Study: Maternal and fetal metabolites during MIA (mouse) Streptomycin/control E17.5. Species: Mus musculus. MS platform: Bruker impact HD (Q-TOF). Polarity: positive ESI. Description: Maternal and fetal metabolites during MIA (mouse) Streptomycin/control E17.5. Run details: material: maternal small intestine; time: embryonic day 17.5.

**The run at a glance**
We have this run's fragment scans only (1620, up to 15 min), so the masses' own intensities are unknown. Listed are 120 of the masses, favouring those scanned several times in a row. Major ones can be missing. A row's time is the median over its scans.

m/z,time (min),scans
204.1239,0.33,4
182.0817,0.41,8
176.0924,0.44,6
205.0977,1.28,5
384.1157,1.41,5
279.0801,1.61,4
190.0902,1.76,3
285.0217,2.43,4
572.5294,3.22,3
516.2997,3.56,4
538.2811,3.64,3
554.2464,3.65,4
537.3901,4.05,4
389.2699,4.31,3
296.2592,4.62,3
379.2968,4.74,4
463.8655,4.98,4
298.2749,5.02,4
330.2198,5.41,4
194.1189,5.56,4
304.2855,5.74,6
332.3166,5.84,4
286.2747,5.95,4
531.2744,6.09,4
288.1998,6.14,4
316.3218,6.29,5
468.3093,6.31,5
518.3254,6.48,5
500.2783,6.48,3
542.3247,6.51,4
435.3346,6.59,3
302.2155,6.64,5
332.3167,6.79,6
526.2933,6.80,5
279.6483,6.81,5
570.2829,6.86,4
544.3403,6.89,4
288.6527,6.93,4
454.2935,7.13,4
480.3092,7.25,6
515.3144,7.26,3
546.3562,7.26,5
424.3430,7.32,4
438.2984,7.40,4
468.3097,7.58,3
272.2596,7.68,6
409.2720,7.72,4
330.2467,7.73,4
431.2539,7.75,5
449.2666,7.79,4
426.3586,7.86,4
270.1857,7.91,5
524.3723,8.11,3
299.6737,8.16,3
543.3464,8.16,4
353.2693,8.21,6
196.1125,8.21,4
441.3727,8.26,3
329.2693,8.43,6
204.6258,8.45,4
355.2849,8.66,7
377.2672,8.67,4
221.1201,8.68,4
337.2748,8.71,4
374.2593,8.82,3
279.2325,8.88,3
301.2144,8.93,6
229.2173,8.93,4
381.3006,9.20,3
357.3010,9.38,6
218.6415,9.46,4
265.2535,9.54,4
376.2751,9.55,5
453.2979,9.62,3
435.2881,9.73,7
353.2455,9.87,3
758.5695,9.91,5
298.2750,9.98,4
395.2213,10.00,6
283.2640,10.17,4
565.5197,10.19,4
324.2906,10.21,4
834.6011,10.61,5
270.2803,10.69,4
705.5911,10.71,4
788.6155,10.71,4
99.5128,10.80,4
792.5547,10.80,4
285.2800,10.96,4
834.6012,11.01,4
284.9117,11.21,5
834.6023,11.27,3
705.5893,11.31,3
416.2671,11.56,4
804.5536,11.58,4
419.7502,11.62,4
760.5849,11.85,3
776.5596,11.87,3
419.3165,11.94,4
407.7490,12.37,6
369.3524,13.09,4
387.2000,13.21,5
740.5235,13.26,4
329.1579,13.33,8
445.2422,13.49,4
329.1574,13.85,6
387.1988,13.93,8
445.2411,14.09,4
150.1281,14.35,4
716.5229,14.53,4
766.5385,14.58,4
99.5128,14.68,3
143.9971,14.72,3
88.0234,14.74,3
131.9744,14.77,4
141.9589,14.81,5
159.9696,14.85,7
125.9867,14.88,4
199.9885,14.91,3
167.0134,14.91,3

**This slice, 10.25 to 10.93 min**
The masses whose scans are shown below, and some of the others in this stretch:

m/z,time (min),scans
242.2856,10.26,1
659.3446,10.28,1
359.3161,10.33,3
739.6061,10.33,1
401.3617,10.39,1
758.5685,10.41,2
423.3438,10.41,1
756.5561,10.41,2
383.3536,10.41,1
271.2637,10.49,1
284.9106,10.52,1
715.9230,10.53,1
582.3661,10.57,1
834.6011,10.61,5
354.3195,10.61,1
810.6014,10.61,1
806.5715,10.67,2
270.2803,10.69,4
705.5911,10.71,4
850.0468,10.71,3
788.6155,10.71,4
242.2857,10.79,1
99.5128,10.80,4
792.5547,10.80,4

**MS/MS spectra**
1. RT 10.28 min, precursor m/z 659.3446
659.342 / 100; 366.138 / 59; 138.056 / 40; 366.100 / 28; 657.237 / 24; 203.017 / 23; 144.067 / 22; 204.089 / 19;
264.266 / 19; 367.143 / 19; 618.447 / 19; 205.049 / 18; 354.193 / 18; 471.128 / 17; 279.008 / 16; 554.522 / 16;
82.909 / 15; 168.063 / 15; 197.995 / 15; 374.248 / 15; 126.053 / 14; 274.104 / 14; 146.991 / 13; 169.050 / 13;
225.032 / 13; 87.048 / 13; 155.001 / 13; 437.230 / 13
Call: Low-mass fragments fit 144.067 C6H10NO3+, 138.056 C7H8NO2+. Formula: undetermined. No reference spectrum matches.

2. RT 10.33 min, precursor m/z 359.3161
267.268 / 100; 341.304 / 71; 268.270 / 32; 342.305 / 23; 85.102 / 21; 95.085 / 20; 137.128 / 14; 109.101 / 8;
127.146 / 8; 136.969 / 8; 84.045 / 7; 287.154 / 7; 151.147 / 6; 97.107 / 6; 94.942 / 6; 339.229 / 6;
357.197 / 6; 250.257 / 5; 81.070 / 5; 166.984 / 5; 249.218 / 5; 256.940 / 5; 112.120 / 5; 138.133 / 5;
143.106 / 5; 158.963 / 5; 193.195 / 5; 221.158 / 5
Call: C21H43O4+; most likely C21H42O4 as [M+H]+. No structure assigned. A better scan would help confirm this. Confidence 0.84.
Peaks:
- 81.070 = C6H9+
- 85.102 = C6H13+
- 95.085 = C7H11+
- 109.101 = C8H13+
- 193.195 = C14H25+
- 267.268 = C18H35O+
- 341.304 = C21H41O3+

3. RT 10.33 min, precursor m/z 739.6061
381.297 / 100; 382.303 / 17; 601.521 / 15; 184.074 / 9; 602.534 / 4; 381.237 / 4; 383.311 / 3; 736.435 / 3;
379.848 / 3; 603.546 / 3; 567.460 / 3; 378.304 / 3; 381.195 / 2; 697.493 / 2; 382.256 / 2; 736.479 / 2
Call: Elutes with scan 2, and the two masses fit one molecule, C21H42O4, as [M+H]+ there and [2M+Na]+ here. A weak lead: MG 18:0, C21H42O4, [2M+Na]+. This ion alone may not settle the call. Confidence 0.69.
Peaks:
- 381.297 = C21H42NaO4+
- 601.521 = C39H69O4+

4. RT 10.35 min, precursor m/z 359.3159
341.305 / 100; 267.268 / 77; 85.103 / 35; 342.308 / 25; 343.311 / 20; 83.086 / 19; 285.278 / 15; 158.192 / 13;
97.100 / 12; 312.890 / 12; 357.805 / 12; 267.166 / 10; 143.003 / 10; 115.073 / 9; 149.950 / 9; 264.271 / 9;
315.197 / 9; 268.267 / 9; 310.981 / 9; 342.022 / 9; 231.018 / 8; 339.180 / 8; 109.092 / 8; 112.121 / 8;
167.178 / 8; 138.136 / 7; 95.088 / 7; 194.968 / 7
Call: Comes out with scan 3, and the two masses fit one molecule, C21H42O4, as [2M+Na]+ there and [M+H]+ here. The ion is then C21H43O4+.
Peaks:
- 83.086 = C6H11+
- 267.268 = C18H35O+
- 285.278 = C18H37O2+
- 341.305 = C21H41O3+

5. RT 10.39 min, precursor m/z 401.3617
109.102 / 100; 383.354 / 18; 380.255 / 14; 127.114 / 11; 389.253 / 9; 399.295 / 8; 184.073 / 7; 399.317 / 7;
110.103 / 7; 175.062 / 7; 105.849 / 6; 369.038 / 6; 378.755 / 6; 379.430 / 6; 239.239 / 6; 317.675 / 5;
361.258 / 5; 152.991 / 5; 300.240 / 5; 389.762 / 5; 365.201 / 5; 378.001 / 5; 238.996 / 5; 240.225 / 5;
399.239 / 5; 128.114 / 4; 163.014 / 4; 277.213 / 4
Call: Low-mass fragments fit 109.102 C8H13+. Candidate ion formulas, none certain: C24H49O4+ 0.37. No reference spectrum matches.

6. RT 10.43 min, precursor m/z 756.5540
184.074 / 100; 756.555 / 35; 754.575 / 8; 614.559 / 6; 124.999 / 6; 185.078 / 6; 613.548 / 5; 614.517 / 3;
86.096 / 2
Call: PC 34:3, C42H78NO8P, [M+H]+; phosphatidylcholine by its class-specific fragments. Sum composition; the individual chains are not resolved.
Peaks:
- 124.999 = C2H6O4P+
- 184.074 = C5H15NO4P+
- 756.555 = C42H79NO8P+ (precursor)

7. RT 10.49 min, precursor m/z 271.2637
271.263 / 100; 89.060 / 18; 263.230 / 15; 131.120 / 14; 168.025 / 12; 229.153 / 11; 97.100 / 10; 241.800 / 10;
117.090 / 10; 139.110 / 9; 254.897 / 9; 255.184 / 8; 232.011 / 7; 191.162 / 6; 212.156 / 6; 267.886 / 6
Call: Tentative composition C17H35O2+.

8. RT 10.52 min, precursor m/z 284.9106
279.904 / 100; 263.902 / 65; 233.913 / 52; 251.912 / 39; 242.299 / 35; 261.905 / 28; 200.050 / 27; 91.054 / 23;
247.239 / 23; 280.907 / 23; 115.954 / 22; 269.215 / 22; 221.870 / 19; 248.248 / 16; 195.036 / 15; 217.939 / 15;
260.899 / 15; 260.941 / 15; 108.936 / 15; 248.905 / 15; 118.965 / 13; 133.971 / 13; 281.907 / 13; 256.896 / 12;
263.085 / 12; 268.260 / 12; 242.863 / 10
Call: Likely inorganic or metal-containing ion. Confidence 0.65.

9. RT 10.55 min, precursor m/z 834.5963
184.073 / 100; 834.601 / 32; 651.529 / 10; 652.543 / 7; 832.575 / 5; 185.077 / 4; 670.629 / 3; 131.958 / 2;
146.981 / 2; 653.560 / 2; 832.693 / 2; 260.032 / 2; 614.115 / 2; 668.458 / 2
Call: [M+H]+ of PC 40:6, C48H84NO8P. Confidence 0.92.
Peaks:
- 184.073 = C5H15NO4P+
- 834.601 = C48H85NO8P+ (precursor)

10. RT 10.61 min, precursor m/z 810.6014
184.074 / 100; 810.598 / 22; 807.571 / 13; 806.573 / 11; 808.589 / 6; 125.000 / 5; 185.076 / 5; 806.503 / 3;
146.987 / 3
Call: C46H85NO8P+; most likely C46H84NO8P as [M+H]+. No structure assigned. Confidence 0.96. Class: Glycerophospholipids.
Peaks:
- 125.000 = C2H6O4P+
- 184.074 = C5H15NO4P+
- 810.598 = C46H85NO8P+ (precursor)

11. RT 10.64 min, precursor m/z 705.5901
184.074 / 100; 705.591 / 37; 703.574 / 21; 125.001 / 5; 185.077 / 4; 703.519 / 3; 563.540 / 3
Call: [M+H]+ of SM 34:0;O2, C39H81N2O6P (rule-based lipid annotation).
Peaks:
- 125.001 = C2H6O4P+
- 184.074 = C5H15NO4P+
- 705.591 = C39H82N2O6P+ (precursor)

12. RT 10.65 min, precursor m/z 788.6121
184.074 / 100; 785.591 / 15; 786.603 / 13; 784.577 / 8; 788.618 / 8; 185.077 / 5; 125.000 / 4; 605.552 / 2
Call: C44H87NO8P+; most likely C44H86NO8P as [M+H]+. No structure assigned. Confidence 0.94. Class: Glycerophospholipids.
Peaks:
- 125.000 = C2H6O4P+
- 184.074 = C5H15NO4P+
- 788.618 = C44H87NO8P+ (precursor)

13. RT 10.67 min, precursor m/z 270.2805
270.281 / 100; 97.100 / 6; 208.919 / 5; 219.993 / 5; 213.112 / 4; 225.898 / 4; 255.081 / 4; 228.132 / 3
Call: Tentative composition C17H36NO+. A better scan would help confirm this.

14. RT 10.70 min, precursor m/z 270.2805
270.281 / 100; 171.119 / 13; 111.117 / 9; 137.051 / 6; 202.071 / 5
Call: Tentative composition C17H36NO+. A better scan would help confirm this.

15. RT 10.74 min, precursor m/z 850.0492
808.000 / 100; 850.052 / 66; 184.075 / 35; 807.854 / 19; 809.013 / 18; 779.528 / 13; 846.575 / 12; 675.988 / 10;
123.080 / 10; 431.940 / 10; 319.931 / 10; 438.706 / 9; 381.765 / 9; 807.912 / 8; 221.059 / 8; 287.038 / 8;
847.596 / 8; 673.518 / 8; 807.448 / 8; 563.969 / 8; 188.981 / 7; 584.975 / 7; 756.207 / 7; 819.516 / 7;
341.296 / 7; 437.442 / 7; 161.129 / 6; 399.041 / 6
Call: Mass differences fit C3H6 to 808.000. Low-mass fragments fit 161.129 C7H17N2O2+. Formula: undetermined. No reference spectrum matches.

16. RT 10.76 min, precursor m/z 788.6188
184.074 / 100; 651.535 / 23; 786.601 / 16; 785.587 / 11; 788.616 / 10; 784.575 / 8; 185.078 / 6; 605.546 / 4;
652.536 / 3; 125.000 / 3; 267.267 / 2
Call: PC 36:1, C44H86NO8P, [M+H]+; phosphatidylcholine by its class-specific fragments.
Peaks:
- 184.074 = C5H15NO4P+
- 788.616 = C44H87NO8P+ (precursor)

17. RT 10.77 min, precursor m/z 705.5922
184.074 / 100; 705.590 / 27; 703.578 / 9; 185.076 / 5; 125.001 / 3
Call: SM 34:0;O2, C39H81N2O6P, [M+H]+; sphingomyelin by its class-specific fragments.
Peaks:
- 184.074 = C5H15NO4P+
- 705.590 = C39H82N2O6P+ (precursor)

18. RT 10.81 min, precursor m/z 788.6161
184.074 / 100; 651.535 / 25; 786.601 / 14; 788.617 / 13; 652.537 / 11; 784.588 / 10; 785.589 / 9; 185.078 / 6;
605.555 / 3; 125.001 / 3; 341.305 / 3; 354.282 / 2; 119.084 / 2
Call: phosphatidylcholine; PC 36:1; C44H86NO8P; [M+H]+.
Peaks:
- 184.074 = C5H15NO4P+
- 788.617 = C44H87NO8P+ (precursor)

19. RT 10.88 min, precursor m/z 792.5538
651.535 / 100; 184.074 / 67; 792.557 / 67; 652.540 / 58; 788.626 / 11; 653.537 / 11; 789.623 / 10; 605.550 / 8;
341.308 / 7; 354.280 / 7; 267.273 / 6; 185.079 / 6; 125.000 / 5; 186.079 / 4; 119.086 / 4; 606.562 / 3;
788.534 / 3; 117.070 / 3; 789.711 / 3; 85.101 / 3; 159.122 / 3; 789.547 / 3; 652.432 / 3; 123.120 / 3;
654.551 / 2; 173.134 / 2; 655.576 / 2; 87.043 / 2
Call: The ion is C45H79NO8P+. Confidence 0.97. Class: Glycerophospholipids.
Peaks:
- 125.000 = C2H6O4P+
- 184.074 = C5H15NO4P+
- 354.280 = C24H36NO+
- 605.550 = C39H73O4+
- 651.535 = C43H71O4+
- 792.557 = C45H79NO8P+ (precursor)

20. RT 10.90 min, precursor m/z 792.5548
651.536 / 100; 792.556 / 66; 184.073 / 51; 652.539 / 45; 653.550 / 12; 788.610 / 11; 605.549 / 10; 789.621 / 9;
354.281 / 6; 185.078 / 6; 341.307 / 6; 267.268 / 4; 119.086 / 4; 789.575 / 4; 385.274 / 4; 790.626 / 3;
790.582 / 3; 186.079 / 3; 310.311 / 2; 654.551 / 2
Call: The ion is C45H79NO8P+. Confidence 1.00. Class: Glycerophospholipids.
Peaks:
- 119.086 = C9H11+
- 184.073 = C5H15NO4P+
- 267.268 = C18H35O+
- 341.307 = C21H41O3+
- 354.281 = C24H36NO+
- 605.549 = C39H73O4+
- 651.536 = C43H71O4+
- 653.550 = C43H73O4+
- 792.556 = C45H79NO8P+ (precursor)

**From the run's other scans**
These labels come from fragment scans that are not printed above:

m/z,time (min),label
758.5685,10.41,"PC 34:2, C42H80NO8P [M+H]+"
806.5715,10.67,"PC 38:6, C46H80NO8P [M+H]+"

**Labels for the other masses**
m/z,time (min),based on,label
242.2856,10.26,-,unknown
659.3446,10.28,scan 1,unknown
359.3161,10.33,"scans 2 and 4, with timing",probably [M+H]+ of the molecule that gives 739.6061 (tentatively MG 18:0)
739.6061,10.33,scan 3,"tentatively MG 18:0, C21H42O4 [2M+Na]+"
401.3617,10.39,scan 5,unknown
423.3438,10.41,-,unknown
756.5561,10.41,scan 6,"PC 34:3, C42H78NO8P [M+H]+"
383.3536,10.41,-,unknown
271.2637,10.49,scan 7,tentatively C17H35O2+
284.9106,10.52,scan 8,probably an inorganic or metal-containing ion
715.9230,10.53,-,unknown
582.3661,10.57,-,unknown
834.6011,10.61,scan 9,"PC 40:6, C48H84NO8P [M+H]+"
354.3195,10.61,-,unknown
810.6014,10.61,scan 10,probably C46H84NO8P [M+H]+
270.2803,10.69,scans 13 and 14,tentatively C17H36NO+
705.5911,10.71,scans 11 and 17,"SM 34:0;O2, C39H81N2O6P [M+H]+"
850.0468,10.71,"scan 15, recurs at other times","unknown (perhaps background, or a peak's tail)"
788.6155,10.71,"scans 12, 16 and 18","PC 36:1, C44H86NO8P [M+H]+"
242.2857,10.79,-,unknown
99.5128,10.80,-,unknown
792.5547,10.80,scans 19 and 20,C45H79NO8P+

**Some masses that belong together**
- At 10.33 min, 2 masses probably come from one molecule, tentatively MG 18:0 (C21H42O4): 739.6061 [2M+Na]+ and 359.3161 [M+H]+.